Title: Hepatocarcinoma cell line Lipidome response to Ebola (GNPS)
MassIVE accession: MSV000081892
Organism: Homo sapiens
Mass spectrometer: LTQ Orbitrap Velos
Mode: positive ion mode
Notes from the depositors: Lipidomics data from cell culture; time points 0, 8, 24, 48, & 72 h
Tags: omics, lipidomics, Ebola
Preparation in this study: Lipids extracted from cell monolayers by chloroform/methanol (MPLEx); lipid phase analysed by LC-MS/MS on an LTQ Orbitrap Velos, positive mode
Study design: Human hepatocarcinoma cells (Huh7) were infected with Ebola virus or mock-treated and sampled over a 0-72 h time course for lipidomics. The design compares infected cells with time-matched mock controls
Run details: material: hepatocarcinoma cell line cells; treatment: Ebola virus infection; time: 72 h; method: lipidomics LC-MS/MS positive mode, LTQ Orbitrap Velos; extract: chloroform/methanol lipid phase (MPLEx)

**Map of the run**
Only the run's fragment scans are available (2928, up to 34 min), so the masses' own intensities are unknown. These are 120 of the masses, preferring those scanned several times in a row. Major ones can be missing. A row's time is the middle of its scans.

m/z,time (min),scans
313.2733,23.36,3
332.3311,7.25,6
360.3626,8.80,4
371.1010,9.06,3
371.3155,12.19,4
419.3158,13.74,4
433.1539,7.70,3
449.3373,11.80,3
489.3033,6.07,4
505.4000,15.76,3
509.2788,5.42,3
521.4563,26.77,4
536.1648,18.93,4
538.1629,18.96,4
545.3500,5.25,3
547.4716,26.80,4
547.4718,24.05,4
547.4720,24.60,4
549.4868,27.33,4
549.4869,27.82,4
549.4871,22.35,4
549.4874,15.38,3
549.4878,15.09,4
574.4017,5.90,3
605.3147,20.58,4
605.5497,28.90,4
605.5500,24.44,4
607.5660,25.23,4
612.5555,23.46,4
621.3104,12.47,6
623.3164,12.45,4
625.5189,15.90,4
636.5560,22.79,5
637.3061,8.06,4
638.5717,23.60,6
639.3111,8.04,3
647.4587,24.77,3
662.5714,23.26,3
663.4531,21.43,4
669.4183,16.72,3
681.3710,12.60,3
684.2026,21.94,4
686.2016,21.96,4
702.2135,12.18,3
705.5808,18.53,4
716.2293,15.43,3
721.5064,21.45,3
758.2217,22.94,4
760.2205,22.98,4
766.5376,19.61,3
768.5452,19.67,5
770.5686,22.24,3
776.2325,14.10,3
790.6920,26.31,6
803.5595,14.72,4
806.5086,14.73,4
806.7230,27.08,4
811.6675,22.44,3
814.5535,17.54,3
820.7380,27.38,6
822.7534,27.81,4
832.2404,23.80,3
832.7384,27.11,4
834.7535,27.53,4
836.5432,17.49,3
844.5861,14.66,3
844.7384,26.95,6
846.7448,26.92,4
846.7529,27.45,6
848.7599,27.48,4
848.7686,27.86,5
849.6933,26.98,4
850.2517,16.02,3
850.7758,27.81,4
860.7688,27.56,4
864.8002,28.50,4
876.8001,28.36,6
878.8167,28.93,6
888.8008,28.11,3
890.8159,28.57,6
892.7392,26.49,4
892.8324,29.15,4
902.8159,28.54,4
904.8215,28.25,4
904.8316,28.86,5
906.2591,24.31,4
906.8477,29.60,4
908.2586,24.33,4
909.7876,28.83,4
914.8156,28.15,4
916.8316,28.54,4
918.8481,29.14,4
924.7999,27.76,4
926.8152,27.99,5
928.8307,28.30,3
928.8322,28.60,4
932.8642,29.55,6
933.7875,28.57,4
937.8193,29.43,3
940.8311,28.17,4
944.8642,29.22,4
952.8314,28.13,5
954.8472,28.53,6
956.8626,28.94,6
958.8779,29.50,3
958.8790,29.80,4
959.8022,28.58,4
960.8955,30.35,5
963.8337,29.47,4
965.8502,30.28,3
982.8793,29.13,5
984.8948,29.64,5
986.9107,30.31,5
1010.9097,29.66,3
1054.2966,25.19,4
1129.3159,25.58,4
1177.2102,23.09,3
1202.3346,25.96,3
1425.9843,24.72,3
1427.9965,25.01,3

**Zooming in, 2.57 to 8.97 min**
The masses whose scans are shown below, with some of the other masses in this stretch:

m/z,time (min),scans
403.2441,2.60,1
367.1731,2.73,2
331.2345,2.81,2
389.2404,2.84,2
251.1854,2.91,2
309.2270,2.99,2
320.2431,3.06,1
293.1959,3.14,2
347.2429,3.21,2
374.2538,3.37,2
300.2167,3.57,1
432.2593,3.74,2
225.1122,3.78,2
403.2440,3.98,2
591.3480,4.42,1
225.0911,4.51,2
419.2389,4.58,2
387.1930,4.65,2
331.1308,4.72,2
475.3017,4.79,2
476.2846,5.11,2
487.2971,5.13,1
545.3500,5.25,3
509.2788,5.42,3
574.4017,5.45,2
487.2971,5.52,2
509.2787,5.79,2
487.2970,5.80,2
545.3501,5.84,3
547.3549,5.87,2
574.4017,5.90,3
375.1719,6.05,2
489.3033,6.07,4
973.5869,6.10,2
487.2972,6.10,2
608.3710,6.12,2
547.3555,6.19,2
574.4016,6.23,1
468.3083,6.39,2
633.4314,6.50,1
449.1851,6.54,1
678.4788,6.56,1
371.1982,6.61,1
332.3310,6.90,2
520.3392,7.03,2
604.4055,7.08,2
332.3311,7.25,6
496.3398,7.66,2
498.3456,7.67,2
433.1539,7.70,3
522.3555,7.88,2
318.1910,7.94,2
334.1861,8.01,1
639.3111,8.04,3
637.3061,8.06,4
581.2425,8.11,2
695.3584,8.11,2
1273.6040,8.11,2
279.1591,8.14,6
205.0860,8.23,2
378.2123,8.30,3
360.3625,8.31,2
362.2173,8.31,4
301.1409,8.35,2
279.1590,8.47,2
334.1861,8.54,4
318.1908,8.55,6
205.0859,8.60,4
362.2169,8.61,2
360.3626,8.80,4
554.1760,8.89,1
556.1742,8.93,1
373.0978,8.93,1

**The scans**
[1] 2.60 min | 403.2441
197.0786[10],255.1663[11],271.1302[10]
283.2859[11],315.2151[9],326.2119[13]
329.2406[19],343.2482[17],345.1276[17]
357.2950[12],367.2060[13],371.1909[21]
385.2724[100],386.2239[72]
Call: Ion formula probably C19H35N2O7+. This ion alone may not settle the call. Some main peaks are unassigned, so the spectrum may be mixed.

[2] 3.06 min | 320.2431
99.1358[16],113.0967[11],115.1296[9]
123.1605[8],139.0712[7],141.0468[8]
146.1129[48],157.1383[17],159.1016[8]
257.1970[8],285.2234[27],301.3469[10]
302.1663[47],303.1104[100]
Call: Ion formula probably C16H34NO5+. A better scan would help confirm this. Some main peaks are unassigned, so the spectrum may be mixed.

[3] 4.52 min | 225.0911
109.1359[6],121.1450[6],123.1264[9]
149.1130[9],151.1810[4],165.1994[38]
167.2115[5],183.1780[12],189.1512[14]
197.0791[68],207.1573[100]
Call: The ion is C15H13O2+. A better scan would help confirm this. Some main peaks are unassigned, so the spectrum may be mixed.

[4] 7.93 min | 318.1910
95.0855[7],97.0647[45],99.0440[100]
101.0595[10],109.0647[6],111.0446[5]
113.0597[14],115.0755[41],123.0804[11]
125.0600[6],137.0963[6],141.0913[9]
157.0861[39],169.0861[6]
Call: C15H28NO6+; most likely C15H24O6 as [M+NH4]+. No structure assigned. Estimated probability 0.87.
Possible structures for C15H24O6 [M+NH4]+ (probability): CC=COC1C(C2COC(C)(C)O2)OC2OC(C)(C)OC21: 11%; not listed: 89%
Fragment ions: 95.0855 C7H11+; 97.0647 C6H9O+; 99.0440 C5H7O2+; 101.0595 C5H9O2+; 109.0647 C7H9O+; 111.0446 C6H7O2+; 113.0597 C6H9O2+; 115.0755 C6H11O2+; 123.0804 C8H11O+; 125.0600 C7H9O2+; 137.0963 C9H13O+; 141.0913 C8H13O2+; 157.0861 C8H13O3+; 169.0861 C9H13O3+

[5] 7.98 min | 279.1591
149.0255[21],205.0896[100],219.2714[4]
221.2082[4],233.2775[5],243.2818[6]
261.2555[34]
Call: C16H23O4+; most likely C16H22O4 as [M+H]+. No structure assigned. Some main peaks are unassigned, so the spectrum may be mixed.

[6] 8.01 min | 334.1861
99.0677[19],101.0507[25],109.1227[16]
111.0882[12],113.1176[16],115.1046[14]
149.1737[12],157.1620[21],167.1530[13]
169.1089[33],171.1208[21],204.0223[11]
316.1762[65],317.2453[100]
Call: Precursor loses H2O to 316.1762. Low-mass fragments fit 169.1089 C7H13N4O+.

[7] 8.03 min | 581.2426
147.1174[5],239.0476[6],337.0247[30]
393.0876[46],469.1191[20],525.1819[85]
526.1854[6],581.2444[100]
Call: Precursor loses C4H8 to 525.1819. Low-mass fragments fit 147.1174 C11H15+. Candidate ion formulas, none certain: C30H37N4O6S+ 0.11.

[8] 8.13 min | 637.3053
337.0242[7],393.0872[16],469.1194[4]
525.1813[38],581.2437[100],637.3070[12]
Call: Ion formula probably C33H51O8P2+. This ion alone may not settle the call. Estimated probability 0.71.
Fragment ions: 337.0242 C11H15O8P2+; 393.0872 C15H23O8P2+; 469.1194 C21H27O8P2+; 525.1813 C25H35O8P2+; 581.2437 C29H43O8P2+; 637.3070 C33H51O8P2+ (precursor)

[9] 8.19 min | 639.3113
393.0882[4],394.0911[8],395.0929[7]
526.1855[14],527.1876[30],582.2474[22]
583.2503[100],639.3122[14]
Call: Precursor loses C4H8 to 583.2503. Candidate ion formulas, none certain: C31H47N2O12+ 0.12.

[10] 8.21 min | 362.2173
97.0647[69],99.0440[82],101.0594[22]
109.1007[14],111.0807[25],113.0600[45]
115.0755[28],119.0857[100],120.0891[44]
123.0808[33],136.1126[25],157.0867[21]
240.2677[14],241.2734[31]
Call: Ion formula probably C17H32NO7+. Estimated probability 0.59.
Fragment ions: 97.0647 C6H9O+; 99.0440 C5H7O2+; 101.0594 C5H9O2+; 109.1007 C8H13+; 111.0807 C7H11O+; 113.0600 C6H9O2+; 115.0755 C6H11O2+; 119.0857 C9H11+; 123.0808 C8H11O+; 157.0867 C8H13O3+

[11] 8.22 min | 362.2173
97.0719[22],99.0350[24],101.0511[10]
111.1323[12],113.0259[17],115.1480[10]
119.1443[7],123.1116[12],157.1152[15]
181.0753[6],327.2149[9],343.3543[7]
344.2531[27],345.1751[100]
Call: The ion is C17H32NO7+. A better scan would help confirm this.

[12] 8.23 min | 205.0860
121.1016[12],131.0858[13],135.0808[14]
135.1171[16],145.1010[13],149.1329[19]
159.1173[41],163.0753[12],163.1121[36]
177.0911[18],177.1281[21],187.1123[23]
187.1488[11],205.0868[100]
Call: Ion formula probably C12H13O3+. A better scan would help confirm this.

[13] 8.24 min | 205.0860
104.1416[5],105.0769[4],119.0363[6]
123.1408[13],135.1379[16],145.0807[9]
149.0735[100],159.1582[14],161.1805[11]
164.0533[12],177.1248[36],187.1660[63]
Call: Ion formula probably C12H13O3+. A better scan would help confirm this. Some main peaks are unassigned, so the spectrum may be mixed.

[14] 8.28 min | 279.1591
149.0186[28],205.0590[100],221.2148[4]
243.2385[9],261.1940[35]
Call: The ion is C16H23O4+. A better scan would help confirm this. Some main peaks are unassigned, so the spectrum may be mixed.

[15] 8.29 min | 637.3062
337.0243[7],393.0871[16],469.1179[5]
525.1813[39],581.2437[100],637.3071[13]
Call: Ion formula probably C33H51O8P2+. This ion alone may not settle the call. Estimated probability 0.63.
Fragment ions: 337.0243 C11H15O8P2+; 393.0871 C15H23O8P2+; 469.1179 C21H27O8P2+; 525.1813 C25H35O8P2+; 581.2437 C29H43O8P2+; 637.3071 C33H51O8P2+ (precursor)

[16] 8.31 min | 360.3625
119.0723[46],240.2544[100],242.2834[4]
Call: Ion formula probably C25H46N+. A better scan would help confirm this. Some main peaks are unassigned, so the spectrum may be mixed.

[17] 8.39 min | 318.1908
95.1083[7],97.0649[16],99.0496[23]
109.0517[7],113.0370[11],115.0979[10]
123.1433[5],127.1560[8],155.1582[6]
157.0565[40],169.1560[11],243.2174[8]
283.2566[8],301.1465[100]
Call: The ion is C15H28NO6+. A better scan would help confirm this. Some main peaks are unassigned, so the spectrum may be mixed.

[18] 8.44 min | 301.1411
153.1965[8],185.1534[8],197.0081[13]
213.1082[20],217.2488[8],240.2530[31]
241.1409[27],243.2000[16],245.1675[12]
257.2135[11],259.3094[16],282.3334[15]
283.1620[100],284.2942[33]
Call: The ion is C16H22NaO4+. This ion alone may not settle the call. Some main peaks are unassigned, so the spectrum may be mixed.

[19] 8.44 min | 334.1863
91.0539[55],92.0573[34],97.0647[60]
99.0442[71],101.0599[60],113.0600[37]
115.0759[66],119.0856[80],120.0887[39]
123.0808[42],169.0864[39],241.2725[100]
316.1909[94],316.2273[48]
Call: Ion formula probably C15H28NO7+. This spectrum alone may not be enough to confirm it. Estimated probability 0.76.
Fragment ions: 91.0539 C7H7+; 97.0647 C6H9O+; 99.0442 C5H7O2+; 101.0599 C5H9O2+; 113.0600 C6H9O2+; 115.0759 C6H11O2+; 119.0856 C9H11+; 123.0808 C8H11O+; 169.0864 C9H13O3+

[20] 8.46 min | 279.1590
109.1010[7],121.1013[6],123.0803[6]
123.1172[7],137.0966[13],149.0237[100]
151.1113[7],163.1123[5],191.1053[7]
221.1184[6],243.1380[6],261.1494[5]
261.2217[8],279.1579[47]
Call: C16H23O4+; most likely C16H22O4 as [M+H]+. No structure assigned. Estimated probability 1.00. Likely class: Benzene and substituted derivatives.
Fragment ions: 109.1010 C8H13+; 121.1013 C9H13+; 123.0803 C8H11O+; 123.1172 C9H15+; 137.0966 C9H13O+; 149.0237 C8H5O3+; 151.1113 C10H15O+; 163.1123 C11H15O+; 221.1184 C13H17O3+; 243.1380 C16H19O2+; 261.1494 C16H21O3+; 279.1579 C16H23O4+ (precursor)

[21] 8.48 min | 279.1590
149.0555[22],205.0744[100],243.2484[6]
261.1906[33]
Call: The ion is C16H23O4+. A better scan would help confirm this. Some main peaks are unassigned, so the spectrum may be mixed.

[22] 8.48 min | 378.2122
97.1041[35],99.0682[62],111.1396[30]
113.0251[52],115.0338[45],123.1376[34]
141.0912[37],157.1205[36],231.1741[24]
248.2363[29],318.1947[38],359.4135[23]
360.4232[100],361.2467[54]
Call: Low-mass fragments fit 141.0912 C8H13O2+.

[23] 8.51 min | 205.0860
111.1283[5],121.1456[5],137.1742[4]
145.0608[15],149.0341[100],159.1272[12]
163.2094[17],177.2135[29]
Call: Ion formula probably C12H13O3+. A better scan would help confirm this. Some main peaks are unassigned, so the spectrum may be mixed.

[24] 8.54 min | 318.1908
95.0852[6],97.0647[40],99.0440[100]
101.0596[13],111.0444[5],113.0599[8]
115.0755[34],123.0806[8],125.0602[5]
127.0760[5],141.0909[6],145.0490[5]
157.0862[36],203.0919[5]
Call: C15H28NO6+; most likely C15H24O6 as [M+NH4]+. No structure assigned. Estimated probability 0.87.
Possible structures for C15H24O6 [M+NH4]+ (probability): CC=COC1C(C2COC(C)(C)O2)OC2OC(C)(C)OC21: 11%; not listed: 89%
Fragment ions: 95.0852 C7H11+; 97.0647 C6H9O+; 99.0440 C5H7O2+; 101.0596 C5H9O2+; 111.0444 C6H7O2+; 113.0599 C6H9O2+; 115.0755 C6H11O2+; 123.0806 C8H11O+; 125.0602 C7H9O2+; 127.0760 C7H11O2+; 141.0909 C8H13O2+; 145.0490 C6H9O4+; 157.0862 C8H13O3+; 203.0919 C9H15O5+

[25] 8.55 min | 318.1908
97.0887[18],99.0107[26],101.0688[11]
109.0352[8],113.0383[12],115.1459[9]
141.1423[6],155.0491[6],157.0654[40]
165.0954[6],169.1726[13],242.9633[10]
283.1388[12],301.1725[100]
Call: The ion is C15H28NO6+. A better scan would help confirm this. Some main peaks are unassigned, so the spectrum may be mixed.

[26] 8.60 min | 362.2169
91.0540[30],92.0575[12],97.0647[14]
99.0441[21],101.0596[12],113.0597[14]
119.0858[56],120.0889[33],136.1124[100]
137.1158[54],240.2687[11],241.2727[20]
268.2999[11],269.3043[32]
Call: Ion formula probably C17H32NO7+. This spectrum alone may not be enough to confirm it. Estimated probability 0.62.
Fragment ions: 91.0540 C7H7+; 97.0647 C6H9O+; 99.0441 C5H7O2+; 101.0596 C5H9O2+; 113.0597 C6H9O2+; 119.0858 C9H11+; 136.1124 C9H14N+

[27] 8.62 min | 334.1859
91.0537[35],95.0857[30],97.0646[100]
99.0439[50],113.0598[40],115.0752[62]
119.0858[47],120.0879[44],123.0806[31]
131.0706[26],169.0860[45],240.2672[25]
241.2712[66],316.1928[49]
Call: Ion formula probably C15H28NO7+. This spectrum alone may not be enough to confirm it. Estimated probability 0.82.
Fragment ions: 91.0537 C7H7+; 95.0857 C7H11+; 97.0646 C6H9O+; 99.0439 C5H7O2+; 113.0598 C6H9O2+; 115.0752 C6H11O2+; 119.0858 C9H11+; 123.0806 C8H11O+; 131.0706 C6H11O3+; 169.0860 C9H13O3+

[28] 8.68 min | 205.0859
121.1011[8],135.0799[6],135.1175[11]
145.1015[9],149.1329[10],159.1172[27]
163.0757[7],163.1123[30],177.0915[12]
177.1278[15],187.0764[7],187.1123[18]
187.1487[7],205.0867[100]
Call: Ion formula probably C12H13O3+. A better scan would help confirm this.

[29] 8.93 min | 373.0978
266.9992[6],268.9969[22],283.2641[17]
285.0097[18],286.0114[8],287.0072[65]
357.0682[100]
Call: Candidate ion formulas, none certain: C13H17N4O9+ 0.08.

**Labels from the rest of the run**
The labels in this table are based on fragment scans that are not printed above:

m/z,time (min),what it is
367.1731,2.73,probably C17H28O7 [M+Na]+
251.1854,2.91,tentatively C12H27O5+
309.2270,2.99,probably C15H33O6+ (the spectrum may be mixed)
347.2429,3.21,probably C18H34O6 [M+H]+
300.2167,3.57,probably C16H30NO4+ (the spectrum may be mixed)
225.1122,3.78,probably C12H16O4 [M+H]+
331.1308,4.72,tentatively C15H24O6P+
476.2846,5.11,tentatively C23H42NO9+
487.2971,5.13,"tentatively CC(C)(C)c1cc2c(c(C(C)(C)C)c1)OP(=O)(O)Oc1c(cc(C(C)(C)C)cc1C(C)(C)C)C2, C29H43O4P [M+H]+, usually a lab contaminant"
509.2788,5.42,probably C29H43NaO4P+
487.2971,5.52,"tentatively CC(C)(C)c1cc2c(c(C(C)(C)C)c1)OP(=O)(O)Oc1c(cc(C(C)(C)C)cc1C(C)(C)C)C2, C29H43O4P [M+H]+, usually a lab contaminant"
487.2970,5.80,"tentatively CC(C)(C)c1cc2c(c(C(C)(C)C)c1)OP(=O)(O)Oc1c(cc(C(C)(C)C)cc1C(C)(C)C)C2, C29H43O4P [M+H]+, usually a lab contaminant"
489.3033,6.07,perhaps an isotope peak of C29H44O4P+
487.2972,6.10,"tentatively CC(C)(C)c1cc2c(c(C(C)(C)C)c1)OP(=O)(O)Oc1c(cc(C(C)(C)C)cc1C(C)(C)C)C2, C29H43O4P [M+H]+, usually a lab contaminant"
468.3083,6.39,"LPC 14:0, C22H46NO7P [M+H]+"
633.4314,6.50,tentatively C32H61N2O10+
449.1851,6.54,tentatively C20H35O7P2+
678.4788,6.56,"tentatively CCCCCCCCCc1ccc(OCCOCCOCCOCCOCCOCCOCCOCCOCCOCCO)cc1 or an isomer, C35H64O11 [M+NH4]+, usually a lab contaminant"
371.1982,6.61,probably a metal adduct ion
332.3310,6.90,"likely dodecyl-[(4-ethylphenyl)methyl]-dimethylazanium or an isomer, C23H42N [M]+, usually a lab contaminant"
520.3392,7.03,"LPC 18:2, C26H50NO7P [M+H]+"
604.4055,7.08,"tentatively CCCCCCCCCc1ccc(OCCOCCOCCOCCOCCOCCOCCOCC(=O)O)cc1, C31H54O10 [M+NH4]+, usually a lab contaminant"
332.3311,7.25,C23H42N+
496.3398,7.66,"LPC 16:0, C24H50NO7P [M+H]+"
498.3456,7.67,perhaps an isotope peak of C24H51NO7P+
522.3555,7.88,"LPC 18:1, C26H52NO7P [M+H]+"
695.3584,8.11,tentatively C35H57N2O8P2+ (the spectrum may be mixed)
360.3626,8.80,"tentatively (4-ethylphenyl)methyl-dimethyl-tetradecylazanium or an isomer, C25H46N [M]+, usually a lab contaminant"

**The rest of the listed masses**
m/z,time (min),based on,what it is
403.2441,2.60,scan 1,tentatively C19H35N2O7+ (the spectrum may be mixed)
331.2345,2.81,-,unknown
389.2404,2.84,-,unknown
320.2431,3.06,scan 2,tentatively C16H34NO5+ (the spectrum may be mixed)
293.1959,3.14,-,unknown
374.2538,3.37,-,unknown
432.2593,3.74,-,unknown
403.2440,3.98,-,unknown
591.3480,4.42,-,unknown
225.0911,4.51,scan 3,probably C15H13O2+ (the spectrum may be mixed)
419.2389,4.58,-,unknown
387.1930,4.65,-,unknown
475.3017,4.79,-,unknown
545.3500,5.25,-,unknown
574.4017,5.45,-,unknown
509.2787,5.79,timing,"probably [M+Na]+ of the molecule that gives 487.2970 (C29H43O4P), usually a lab contaminant"
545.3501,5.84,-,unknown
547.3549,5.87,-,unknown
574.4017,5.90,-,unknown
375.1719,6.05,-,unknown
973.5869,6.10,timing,"probably [2M+H]+ of the molecule that gives 487.2972 (C29H43O4P), usually a lab contaminant"
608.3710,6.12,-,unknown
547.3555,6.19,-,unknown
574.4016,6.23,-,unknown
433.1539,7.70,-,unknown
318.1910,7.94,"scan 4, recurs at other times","probably C15H24O6 [M+NH4]+ (perhaps background, or a peak's tail)"
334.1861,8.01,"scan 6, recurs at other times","unknown (perhaps background, or a peak's tail)"
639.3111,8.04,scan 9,unknown
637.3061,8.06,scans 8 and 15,tentatively C33H51O8P2+
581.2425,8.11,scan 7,unknown
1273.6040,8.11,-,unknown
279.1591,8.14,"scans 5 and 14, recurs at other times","probably C16H22O4 [M+H]+ (the spectrum may be mixed) (perhaps background, or a peak's tail)"
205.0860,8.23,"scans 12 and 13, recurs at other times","tentatively C12H13O3+ (perhaps background, or a peak's tail)"
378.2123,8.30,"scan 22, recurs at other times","unknown (perhaps background, or a peak's tail)"
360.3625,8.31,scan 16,tentatively C25H46N+ (the spectrum may be mixed)
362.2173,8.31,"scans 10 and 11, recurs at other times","tentatively C17H32NO7+ (perhaps background, or a peak's tail)"
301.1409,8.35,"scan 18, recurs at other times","probably C16H22NaO4+ (the spectrum may be mixed) (perhaps background, or a peak's tail)"
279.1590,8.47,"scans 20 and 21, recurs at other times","probably C16H22O4 [M+H]+ (perhaps background, or a peak's tail)"
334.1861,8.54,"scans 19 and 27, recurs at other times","tentatively C15H28NO7+ (perhaps background, or a peak's tail)"
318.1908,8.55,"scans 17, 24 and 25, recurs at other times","probably C15H24O6 [M+NH4]+ (perhaps background, or a peak's tail)"
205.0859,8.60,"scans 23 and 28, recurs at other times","tentatively C12H13O3+ (the spectrum may be mixed) (perhaps background, or a peak's tail)"
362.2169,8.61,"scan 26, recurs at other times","tentatively C17H32NO7+ (perhaps background, or a peak's tail)"
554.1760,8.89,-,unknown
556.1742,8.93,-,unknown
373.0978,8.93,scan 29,unknown

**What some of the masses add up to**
- At 5.80 min, 2 masses probably come from one molecule, tentatively CC(C)(C)c1cc2c(c(C(C)(C)C)c1)OP(=O)(O)Oc1c(cc(C(C)(C)C)cc1C(C)(C)C)C2 (C29H43O4P), usually a lab contaminant: 487.2970 [M+H]+ and 509.2787 [M+Na]+.
- At 6.10 min, 2 masses probably come from one molecule, tentatively CC(C)(C)c1cc2c(c(C(C)(C)C)c1)OP(=O)(O)Oc1c(cc(C(C)(C)C)cc1C(C)(C)C)C2 (C29H43O4P), usually a lab contaminant: 487.2972 [M+H]+ and 973.5869 [2M+H]+.